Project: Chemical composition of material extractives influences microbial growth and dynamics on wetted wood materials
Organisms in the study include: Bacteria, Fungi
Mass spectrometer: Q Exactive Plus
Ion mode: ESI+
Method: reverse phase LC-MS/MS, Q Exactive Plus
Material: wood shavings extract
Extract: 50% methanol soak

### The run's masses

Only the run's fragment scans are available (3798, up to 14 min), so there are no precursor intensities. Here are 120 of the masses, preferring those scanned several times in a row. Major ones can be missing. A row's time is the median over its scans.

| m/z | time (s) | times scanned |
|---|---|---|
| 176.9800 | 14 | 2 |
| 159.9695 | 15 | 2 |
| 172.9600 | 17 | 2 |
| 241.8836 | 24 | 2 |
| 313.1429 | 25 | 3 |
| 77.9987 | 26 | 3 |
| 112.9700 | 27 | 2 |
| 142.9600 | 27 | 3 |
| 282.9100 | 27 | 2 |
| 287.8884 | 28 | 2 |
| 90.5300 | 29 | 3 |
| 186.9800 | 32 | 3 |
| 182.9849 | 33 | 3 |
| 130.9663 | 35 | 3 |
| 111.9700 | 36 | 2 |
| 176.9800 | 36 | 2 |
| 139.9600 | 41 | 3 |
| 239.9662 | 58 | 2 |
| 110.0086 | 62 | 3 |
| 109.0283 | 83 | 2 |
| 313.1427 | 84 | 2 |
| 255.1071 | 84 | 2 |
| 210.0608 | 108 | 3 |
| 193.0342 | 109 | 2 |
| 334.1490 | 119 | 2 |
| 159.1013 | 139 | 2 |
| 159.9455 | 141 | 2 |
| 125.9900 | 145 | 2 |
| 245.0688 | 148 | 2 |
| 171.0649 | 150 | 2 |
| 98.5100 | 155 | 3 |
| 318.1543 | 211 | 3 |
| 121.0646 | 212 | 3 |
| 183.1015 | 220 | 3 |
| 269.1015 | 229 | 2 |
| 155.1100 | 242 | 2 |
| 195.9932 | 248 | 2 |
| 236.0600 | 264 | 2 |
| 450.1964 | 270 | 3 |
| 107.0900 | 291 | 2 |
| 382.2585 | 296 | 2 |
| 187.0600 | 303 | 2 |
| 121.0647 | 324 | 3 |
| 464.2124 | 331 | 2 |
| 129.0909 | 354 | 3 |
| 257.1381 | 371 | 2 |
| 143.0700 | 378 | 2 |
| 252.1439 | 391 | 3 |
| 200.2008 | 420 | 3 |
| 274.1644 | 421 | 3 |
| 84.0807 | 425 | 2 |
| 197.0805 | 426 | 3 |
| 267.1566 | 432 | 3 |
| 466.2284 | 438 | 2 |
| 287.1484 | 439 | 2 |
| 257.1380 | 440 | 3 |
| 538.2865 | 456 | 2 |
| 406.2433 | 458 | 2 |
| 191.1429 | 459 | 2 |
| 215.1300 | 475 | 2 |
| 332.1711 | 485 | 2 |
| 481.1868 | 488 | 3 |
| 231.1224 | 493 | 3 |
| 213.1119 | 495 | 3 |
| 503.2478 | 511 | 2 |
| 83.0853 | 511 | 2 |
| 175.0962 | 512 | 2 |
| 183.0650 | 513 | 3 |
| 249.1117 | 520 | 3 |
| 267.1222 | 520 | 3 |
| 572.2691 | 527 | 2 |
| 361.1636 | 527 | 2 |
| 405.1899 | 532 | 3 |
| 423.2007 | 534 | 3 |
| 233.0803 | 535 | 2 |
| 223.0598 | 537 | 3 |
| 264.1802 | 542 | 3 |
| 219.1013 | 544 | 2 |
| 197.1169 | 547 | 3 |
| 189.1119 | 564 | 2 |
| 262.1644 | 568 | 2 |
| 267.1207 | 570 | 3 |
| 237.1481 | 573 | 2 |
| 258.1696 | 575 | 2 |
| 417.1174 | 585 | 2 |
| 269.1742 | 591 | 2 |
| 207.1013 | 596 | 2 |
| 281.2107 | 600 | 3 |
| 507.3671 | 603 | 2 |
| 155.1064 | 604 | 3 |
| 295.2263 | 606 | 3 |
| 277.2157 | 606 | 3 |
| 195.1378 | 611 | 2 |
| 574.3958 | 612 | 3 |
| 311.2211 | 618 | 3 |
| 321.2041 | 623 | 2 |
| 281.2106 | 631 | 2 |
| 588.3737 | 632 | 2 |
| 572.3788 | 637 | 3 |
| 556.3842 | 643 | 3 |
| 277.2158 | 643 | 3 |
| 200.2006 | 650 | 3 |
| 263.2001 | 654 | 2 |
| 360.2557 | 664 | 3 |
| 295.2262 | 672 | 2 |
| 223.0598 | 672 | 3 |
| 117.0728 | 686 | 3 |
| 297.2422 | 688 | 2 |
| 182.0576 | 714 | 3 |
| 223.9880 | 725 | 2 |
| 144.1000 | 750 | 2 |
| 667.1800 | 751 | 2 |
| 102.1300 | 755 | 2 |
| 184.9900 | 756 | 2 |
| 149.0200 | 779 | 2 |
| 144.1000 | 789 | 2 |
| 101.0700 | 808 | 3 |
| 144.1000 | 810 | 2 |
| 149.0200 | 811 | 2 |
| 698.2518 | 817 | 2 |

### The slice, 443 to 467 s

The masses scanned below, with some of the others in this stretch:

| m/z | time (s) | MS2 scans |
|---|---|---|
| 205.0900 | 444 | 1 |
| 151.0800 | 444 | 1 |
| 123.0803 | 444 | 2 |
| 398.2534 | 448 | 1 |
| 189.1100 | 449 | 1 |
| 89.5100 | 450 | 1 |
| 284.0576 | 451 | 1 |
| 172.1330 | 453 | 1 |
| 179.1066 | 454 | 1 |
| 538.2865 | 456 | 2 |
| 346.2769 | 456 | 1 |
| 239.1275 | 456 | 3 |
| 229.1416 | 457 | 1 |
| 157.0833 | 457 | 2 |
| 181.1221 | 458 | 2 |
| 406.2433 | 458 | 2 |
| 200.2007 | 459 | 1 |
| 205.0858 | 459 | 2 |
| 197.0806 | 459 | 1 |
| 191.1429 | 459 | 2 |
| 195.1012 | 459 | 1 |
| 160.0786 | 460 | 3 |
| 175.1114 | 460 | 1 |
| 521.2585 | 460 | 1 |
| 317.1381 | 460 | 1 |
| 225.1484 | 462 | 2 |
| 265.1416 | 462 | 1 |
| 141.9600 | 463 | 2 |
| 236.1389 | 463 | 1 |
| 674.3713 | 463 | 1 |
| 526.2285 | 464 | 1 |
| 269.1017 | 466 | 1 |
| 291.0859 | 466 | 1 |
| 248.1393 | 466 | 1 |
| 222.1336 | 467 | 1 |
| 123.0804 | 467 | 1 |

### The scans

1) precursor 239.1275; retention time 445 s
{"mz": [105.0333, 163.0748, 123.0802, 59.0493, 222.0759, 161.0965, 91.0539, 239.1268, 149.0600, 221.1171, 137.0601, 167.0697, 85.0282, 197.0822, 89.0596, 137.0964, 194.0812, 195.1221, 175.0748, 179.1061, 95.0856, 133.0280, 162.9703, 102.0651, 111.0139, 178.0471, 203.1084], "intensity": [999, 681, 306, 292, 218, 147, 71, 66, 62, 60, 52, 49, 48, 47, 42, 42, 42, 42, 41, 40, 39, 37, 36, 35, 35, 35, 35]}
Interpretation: C13H19O4+; most likely C13H18O4 as [M+H]+. No structure assigned. Likely class: Benzene and substituted derivatives.
Assigned peaks:
- 59.0493 = C3H7O+
- 85.0282 = C4H5O2+
- 89.0596 = C4H9O2+
- 91.0539 = C7H7+
- 105.0333 = C7H5O+
- 123.0802 = C8H11O+
- 137.0601 = C8H9O2+
- 137.0964 = C9H13O+
- 149.0600 = C9H9O2+ loss of C4H10O2
- 161.0965 = C11H13O+ loss of C2H6O3
- 163.0748 = C10H11O2+ loss of C3H8O2
- 167.0697 = C9H11O3+ loss of C4H8O
- 175.0748 = C11H11O2+
- 179.1061 = C11H15O2+ loss of C2H4O2
- 221.1171 = C13H17O3+ loss of H2O
- 239.1268 = precursor
Structure candidates for C13H18O4 [M+H]+, most likely first:
- 13% 1-(2-hydroxypropoxy)propan-2-yl benzoate, CC(O)COCC(C)OC(=O)c1ccccc1
- 4% 2-(2-hydroxypropoxy)propyl benzoate, CC(O)COC(C)COC(=O)c1ccccc1
- 3% 1-(1-hydroxypropan-2-yloxy)propan-2-yl benzoate, CC(CO)OCC(C)OC(=O)c1ccccc1
- 80% not listed

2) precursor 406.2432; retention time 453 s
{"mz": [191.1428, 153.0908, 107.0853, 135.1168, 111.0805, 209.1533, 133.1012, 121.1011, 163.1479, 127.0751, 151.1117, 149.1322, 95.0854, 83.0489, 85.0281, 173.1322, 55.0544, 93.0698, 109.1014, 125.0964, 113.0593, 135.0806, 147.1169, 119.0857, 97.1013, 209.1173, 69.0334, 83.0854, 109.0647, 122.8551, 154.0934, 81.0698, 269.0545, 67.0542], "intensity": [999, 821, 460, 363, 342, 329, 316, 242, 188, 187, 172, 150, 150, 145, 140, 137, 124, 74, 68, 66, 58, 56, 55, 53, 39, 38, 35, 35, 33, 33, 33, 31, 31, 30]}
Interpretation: C19H36NO8+; most likely C19H32O8 as [M+NH4]+. No structure assigned.
Assigned peaks:
- 55.0544 = C4H7+
- 83.0489 = C5H7O+
- 85.0281 = C4H5O2+
- 93.0698 = C7H9+
- 95.0854 = C7H11+
- 107.0853 = C8H11+
- 109.1014 = C8H13+
- 111.0805 = C7H11O+
- 113.0593 = C6H9O2+
- 119.0857 = C9H11+
- 121.1011 = C9H13+
- 125.0964 = C8H13O+
- 127.0751 = C7H11O2+
- 133.1012 = C10H13+
- 135.0806 = C9H11O+
- 135.1168 = C10H15+
- 147.1169 = C11H15+
- 149.1322 = C11H17+
- 151.1117 = C10H15O+
- 153.0908 = C9H13O2+
- 163.1479 = C12H19+
- 173.1322 = C13H17+
- 191.1428 = C13H19O+
- 209.1533 = C13H21O2+

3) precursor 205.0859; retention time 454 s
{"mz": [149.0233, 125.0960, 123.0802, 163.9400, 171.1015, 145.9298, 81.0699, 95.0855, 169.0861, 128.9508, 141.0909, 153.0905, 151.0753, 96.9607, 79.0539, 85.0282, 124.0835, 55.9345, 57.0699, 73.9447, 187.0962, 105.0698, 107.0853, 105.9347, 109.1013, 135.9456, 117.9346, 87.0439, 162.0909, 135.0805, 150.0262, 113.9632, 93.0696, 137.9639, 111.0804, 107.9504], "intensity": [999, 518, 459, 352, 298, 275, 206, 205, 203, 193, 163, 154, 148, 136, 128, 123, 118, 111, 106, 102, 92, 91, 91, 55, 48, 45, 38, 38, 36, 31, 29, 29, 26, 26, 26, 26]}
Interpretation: Tentative composition C12H13O3+.

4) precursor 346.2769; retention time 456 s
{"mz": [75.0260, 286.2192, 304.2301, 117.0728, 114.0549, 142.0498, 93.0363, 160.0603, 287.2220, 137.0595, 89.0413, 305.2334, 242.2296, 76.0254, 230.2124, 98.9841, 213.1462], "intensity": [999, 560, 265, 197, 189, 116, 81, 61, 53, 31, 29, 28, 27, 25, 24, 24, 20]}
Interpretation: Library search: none. Candidate ion formulas, none certain: C19H40NO2S+, score 0.20. Mass differences fit C3H6 to 304.2301. Small ions: 142.0498 C6H8NO3+, 114.0549 C5H8NO2+.

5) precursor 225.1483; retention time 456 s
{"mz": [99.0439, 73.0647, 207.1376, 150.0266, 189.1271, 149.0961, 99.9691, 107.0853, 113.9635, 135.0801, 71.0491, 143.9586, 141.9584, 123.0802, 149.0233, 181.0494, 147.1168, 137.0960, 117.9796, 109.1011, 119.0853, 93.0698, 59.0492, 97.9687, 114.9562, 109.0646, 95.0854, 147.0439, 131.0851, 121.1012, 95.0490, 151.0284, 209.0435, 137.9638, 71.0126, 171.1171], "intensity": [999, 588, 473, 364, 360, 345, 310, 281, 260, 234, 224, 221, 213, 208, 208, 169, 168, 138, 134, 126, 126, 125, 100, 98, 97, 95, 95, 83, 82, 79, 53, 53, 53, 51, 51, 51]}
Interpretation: C13H21O3+; most likely C13H20O3 as [M+H]+. No structure assigned.
Assigned peaks:
- 59.0492 = C3H7O+
- 71.0126 = C3H3O2+
- 71.0491 = C4H7O+
- 73.0647 = C4H9O+
- 93.0698 = C7H9+
- 95.0490 = C6H7O+
- 95.0854 = C7H11+
- 99.0439 = C5H7O2+
- 107.0853 = C8H11+
- 109.0646 = C7H9O+
- 109.1011 = C8H13+
- 119.0853 = C9H11+
- 121.1012 = C9H13+
- 123.0802 = C8H11O+
- 131.0851 = C10H11+
- 135.0801 = C9H11O+ loss of C4H10O2
- 137.0960 = C9H13O+ loss of C4H8O2
- 147.1168 = C11H15+ loss of C2H6O3
- 149.0961 = C10H13O+ loss of C3H8O2
- 171.1171 = C13H15+ loss of 3 H2O
- 189.1271 = C13H17O+ loss of 2 H2O
- 207.1376 = C13H19O2+ loss of H2O

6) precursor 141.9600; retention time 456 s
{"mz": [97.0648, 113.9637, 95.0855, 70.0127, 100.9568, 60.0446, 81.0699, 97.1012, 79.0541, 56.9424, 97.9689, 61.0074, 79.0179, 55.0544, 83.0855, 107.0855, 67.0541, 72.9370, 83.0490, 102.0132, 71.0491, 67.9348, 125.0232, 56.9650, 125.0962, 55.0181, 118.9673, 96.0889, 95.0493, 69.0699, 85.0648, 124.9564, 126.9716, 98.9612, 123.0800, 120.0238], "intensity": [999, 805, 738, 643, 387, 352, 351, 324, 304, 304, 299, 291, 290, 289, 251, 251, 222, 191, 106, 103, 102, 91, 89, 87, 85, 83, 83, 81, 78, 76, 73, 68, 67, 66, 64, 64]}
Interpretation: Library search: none. No formula scored well.

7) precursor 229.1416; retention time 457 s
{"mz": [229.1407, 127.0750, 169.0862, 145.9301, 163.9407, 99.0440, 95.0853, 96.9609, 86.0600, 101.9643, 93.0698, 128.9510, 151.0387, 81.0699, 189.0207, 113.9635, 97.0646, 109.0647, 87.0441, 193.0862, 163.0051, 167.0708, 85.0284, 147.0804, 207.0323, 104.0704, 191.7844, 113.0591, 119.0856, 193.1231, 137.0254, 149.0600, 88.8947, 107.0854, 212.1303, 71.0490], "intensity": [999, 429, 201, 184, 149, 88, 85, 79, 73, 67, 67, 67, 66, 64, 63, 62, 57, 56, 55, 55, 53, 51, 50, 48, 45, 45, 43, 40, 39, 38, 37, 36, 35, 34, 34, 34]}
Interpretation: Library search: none. No formula scored well. Small ions: 169.0862 C9H13O3+, 109.0647 C7H9O+, 107.0854 C8H11+, 99.0440 C5H7O2+, 97.0646 C6H9O+, 95.0853 C7H11+, 93.0698 C7H9+, 87.0441 C4H7O2+, 85.0284 C4H5O2+, 81.0699 C6H9+, 71.0490 C4H7O+.

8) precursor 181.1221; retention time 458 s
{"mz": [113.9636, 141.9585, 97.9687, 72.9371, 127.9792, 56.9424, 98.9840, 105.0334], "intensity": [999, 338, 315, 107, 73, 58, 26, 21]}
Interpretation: Tentative composition C11H17O2+. The call may need more than this one scan. Much of the strong signal is not assigned to this ion.

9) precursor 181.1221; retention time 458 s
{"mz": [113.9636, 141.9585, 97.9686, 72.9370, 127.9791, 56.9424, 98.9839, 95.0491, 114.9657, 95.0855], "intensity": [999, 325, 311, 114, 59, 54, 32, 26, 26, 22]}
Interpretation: Tentative composition C11H17O2+. The call may need more than this one scan. Much of the strong signal is not assigned to this ion.

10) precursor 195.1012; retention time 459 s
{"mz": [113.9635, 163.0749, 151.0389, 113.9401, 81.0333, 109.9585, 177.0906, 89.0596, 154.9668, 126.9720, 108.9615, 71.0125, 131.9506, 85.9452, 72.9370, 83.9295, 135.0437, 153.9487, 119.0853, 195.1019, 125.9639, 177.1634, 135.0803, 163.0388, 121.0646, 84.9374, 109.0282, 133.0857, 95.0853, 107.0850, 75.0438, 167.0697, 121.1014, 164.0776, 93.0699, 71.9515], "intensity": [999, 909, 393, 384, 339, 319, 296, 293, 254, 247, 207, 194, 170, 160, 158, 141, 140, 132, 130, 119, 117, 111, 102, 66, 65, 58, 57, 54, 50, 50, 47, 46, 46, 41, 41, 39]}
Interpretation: C11H15O3+; most likely C11H14O3 as [M+H]+. No structure assigned. Much of the strong signal is not assigned to this ion.

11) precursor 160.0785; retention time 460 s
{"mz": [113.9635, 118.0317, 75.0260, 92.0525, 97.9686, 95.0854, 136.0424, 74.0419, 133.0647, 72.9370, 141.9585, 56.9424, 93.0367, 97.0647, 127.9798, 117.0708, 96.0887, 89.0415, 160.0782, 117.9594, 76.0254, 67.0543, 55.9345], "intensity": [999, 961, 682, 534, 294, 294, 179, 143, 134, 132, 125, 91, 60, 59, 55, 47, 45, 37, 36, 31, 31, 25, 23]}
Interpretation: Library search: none. No formula scored well. Mass differences fit C3H6 to 118.0317. Small ions: 97.0647 C6H9O+, 95.0854 C7H11+.

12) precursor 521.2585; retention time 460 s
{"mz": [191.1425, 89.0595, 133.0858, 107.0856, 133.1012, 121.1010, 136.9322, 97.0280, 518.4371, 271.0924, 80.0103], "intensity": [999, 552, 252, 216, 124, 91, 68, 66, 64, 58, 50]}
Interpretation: Tentative composition C24H41O12+.
Assigned peaks:
- 89.0595 = C4H9O2+
- 97.0280 = C5H5O2+
- 107.0856 = C8H11+
- 121.1010 = C9H13+
- 133.0858 = C6H13O3+
- 133.1012 = C10H13+
- 191.1425 = C13H19O+
Structure candidates for C24H40O12 [M+H]+, most likely first:
- 20% CC1=CC(=O)CC(C)(C)C1(O)CCC(C)OC1OC(COC2OC(CO)C(O)C2O)C(O)C(O)C1O
- 12% CC(C=CC1(O)C(C)CC(=O)CC1(C)C)OC1OC(CO)C(O)C(O)C1OC1OCC(O)(CO)C1O
- 11% 3b,6a-Dihydroxy-alpha-ionol 9-[apiosyl-(1->6)-glucoside], CC1=CC(O)CC(C)(C)C1(O)C=CC(C)OC1OC(COC2OCC(O)(CO)C2O)C(O)C(O)C1O
- 57% not listed

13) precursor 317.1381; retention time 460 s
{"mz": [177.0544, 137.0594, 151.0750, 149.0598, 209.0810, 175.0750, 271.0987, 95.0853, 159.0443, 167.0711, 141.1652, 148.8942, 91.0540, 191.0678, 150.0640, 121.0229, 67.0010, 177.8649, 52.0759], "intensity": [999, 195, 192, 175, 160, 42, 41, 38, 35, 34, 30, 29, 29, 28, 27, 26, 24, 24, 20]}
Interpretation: C18H21O5+; most likely C18H20O5 as [M+H]+. No structure assigned.
Assigned peaks:
- 137.0594 = C8H9O2+
- 149.0598 = C9H9O2+
- 151.0750 = C9H11O2+
- 175.0750 = C11H11O2+
- 177.0544 = C10H9O3+
- 209.0810 = C11H13O4+

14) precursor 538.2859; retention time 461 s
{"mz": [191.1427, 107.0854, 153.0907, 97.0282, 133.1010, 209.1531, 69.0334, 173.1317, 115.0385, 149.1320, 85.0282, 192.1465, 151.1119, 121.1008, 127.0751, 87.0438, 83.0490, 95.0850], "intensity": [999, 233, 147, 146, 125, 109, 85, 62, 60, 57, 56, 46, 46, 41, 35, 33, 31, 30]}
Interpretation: Level 2: C24H40O12 | [M+NH4]+ | O(CC1OC(OC(C)C=CC2(O)C(C)CC(=O)CC2(C)C)C(O)C(O)C1O)C1OCC(O)C(O)C1O Isomers are not excluded. Compound class: Lipids and lipid-like molecules / Fatty Acyls.
Assigned peaks:
- 69.0334 = C4H5O+
- 83.0490 = C5H7O+
- 85.0282 = C4H5O2+
- 87.0438 = C4H7O2+
- 95.0850 = C7H11+
- 97.0282 = C5H5O2+
- 107.0854 = C8H11+
- 115.0385 = C5H7O3+
- 121.1008 = C9H13+
- 127.0751 = C7H11O2+
- 133.1010 = C10H13+
- 149.1320 = C11H17+
- 151.1119 = C10H15O+
- 153.0907 = C9H13O2+
- 173.1317 = C13H17+
- 191.1427 = C13H19O+
- 209.1531 = C13H21O2+

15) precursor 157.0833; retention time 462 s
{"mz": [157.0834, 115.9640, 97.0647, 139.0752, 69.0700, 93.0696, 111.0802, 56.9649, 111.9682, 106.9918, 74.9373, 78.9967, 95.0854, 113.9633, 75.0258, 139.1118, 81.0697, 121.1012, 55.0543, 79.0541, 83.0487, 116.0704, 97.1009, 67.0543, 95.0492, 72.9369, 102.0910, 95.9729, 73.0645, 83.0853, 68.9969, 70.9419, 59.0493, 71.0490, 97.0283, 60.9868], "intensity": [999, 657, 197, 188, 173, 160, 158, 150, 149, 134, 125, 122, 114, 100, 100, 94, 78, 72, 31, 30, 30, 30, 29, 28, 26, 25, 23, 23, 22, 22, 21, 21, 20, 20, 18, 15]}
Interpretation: Composition C6H14NaO3+; not identified further. This ion alone may not settle the call. Much of the strong signal is not assigned to this ion.

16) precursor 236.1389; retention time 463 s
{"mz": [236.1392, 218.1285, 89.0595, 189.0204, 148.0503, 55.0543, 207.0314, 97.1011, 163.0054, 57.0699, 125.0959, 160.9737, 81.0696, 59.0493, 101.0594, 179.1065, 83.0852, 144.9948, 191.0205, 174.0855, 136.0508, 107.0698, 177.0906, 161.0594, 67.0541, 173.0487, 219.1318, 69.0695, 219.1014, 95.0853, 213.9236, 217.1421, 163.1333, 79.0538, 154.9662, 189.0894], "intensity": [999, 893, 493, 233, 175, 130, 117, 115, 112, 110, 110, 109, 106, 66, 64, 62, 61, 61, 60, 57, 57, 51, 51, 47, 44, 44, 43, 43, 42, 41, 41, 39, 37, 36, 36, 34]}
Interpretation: Tentative composition C12H18N3O2+.
Assigned peaks:
- 55.0543 = C4H7+
- 57.0699 = C4H9+
- 59.0493 = C3H7O+
- 67.0541 = C5H7+
- 69.0695 = C5H9+
- 79.0538 = C6H7+
- 81.0696 = C6H9+
- 83.0852 = C6H11+
- 95.0853 = C7H11+
- 97.1011 = C7H13+
- 101.0594 = C5H9O2+
- 125.0959 = C8H13O+
- 136.0508 = C6H6N3O+
- 148.0503 = C7H6N3O+ loss of C5H12O
- 161.0594 = C10H9O2+ loss of C2H9N3
- 177.0906 = C11H13O2+ loss of CH5N3
- 179.1065 = C11H15O2+ loss of CH3N3
- 218.1285 = C12H16N3O+ loss of H2O
- 236.1392 = precursor
Structure candidates for C12H17N3O2 [M+H]+, most likely first:
- 14% 3,N4-Hydroxy-epoxyoctenal-cytosine, CCCCCC(O)c1cnc2cc[nH]c(=O)n12
- 86% not listed

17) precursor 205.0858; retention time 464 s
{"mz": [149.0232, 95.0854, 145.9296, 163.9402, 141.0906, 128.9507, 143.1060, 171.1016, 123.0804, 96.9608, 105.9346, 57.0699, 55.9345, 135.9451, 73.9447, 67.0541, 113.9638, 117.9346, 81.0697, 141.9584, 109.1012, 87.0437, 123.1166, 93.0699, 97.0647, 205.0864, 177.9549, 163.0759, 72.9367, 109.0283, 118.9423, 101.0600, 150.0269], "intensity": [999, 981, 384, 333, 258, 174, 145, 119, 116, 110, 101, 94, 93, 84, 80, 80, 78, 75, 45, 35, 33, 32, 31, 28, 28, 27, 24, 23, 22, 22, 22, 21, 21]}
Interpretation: Tentative composition C12H13O3+.

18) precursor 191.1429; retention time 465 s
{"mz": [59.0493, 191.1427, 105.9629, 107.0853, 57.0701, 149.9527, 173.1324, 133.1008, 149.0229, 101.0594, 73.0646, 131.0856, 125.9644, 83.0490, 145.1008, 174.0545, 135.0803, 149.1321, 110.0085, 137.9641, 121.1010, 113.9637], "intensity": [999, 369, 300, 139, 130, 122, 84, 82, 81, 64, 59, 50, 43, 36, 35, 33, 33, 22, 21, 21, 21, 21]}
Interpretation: Composition C13H19O+; not identified further.
Assigned peaks:
- 57.0701 = C4H9+
- 59.0493 = C3H7O+
- 73.0646 = C4H9O+
- 107.0853 = C8H11+ loss of C5H8O
- 131.0856 = C10H11+ loss of C3H8O
- 133.1008 = C10H13+ loss of C3H6O
- 173.1324 = C13H17+ loss of H2O
- 191.1427 = precursor

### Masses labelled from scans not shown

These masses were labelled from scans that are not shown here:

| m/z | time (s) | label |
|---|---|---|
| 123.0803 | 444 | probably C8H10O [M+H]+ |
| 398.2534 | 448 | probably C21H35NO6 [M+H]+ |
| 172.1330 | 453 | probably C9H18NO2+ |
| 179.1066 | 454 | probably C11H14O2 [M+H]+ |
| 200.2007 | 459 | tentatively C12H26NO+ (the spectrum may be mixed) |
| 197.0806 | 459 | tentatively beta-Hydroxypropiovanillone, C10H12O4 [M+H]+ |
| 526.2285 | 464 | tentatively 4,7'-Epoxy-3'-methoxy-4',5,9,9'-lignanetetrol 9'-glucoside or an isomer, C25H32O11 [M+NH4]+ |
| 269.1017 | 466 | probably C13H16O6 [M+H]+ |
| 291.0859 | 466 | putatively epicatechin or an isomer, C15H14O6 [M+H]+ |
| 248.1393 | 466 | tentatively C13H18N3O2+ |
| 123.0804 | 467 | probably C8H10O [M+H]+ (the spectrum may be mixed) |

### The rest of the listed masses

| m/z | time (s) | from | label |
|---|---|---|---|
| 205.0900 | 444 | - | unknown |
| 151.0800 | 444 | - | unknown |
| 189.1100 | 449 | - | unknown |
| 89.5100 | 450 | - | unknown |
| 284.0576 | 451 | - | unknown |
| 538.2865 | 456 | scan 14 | putatively CC(C=CC1(O)C(C)CC(=O)CC1(C)C)OC1OC(COC2OCC(O)C(O)C2O)C(O)C(O)C1O or an isomer, C24H40O12 [M+NH4]+ |
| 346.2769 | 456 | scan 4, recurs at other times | unknown (perhaps background, or a peak's tail) |
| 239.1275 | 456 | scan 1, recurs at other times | probably C13H18O4 [M+H]+ (perhaps background, or a peak's tail) |
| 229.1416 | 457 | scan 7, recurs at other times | unknown (perhaps background, or a peak's tail) |
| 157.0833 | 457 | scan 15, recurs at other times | probably C6H14NaO3+ (the spectrum may be mixed) (perhaps background, or a peak's tail) |
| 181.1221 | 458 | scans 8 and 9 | tentatively C11H17O2+ (the spectrum may be mixed) |
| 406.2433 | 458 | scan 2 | probably C19H32O8 [M+NH4]+ |
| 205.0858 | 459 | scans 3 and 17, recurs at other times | tentatively C12H13O3+ (perhaps background, or a peak's tail) |
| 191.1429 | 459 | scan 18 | C13H19O+ |
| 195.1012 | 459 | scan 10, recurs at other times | probably C11H14O3 [M+H]+ (the spectrum may be mixed) (perhaps background, or a peak's tail) |
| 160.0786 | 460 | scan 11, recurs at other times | unknown (perhaps background, or a peak's tail) |
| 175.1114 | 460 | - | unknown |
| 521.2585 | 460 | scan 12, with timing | probably [M+H]+ of the molecule that gives 538.2865 (C24H40O12) |
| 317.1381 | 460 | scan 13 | probably C18H20O5 [M+H]+ |
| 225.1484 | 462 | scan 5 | probably C13H20O3 [M+H]+ |
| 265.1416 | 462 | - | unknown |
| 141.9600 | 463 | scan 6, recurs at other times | unknown (perhaps background, or a peak's tail) |
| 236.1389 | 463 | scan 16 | tentatively C12H18N3O2+ |
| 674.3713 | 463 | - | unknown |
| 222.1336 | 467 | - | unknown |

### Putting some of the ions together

- At 456 s, 2 masses probably come from one molecule, putatively CC(C=CC1(O)C(C)CC(=O)CC1(C)C)OC1OC(COC2OCC(O)C(O)C2O)C(O)C(O)C1O or an isomer (C24H40O12): 538.2865 [M+NH4]+ and 521.2585 [M+H]+.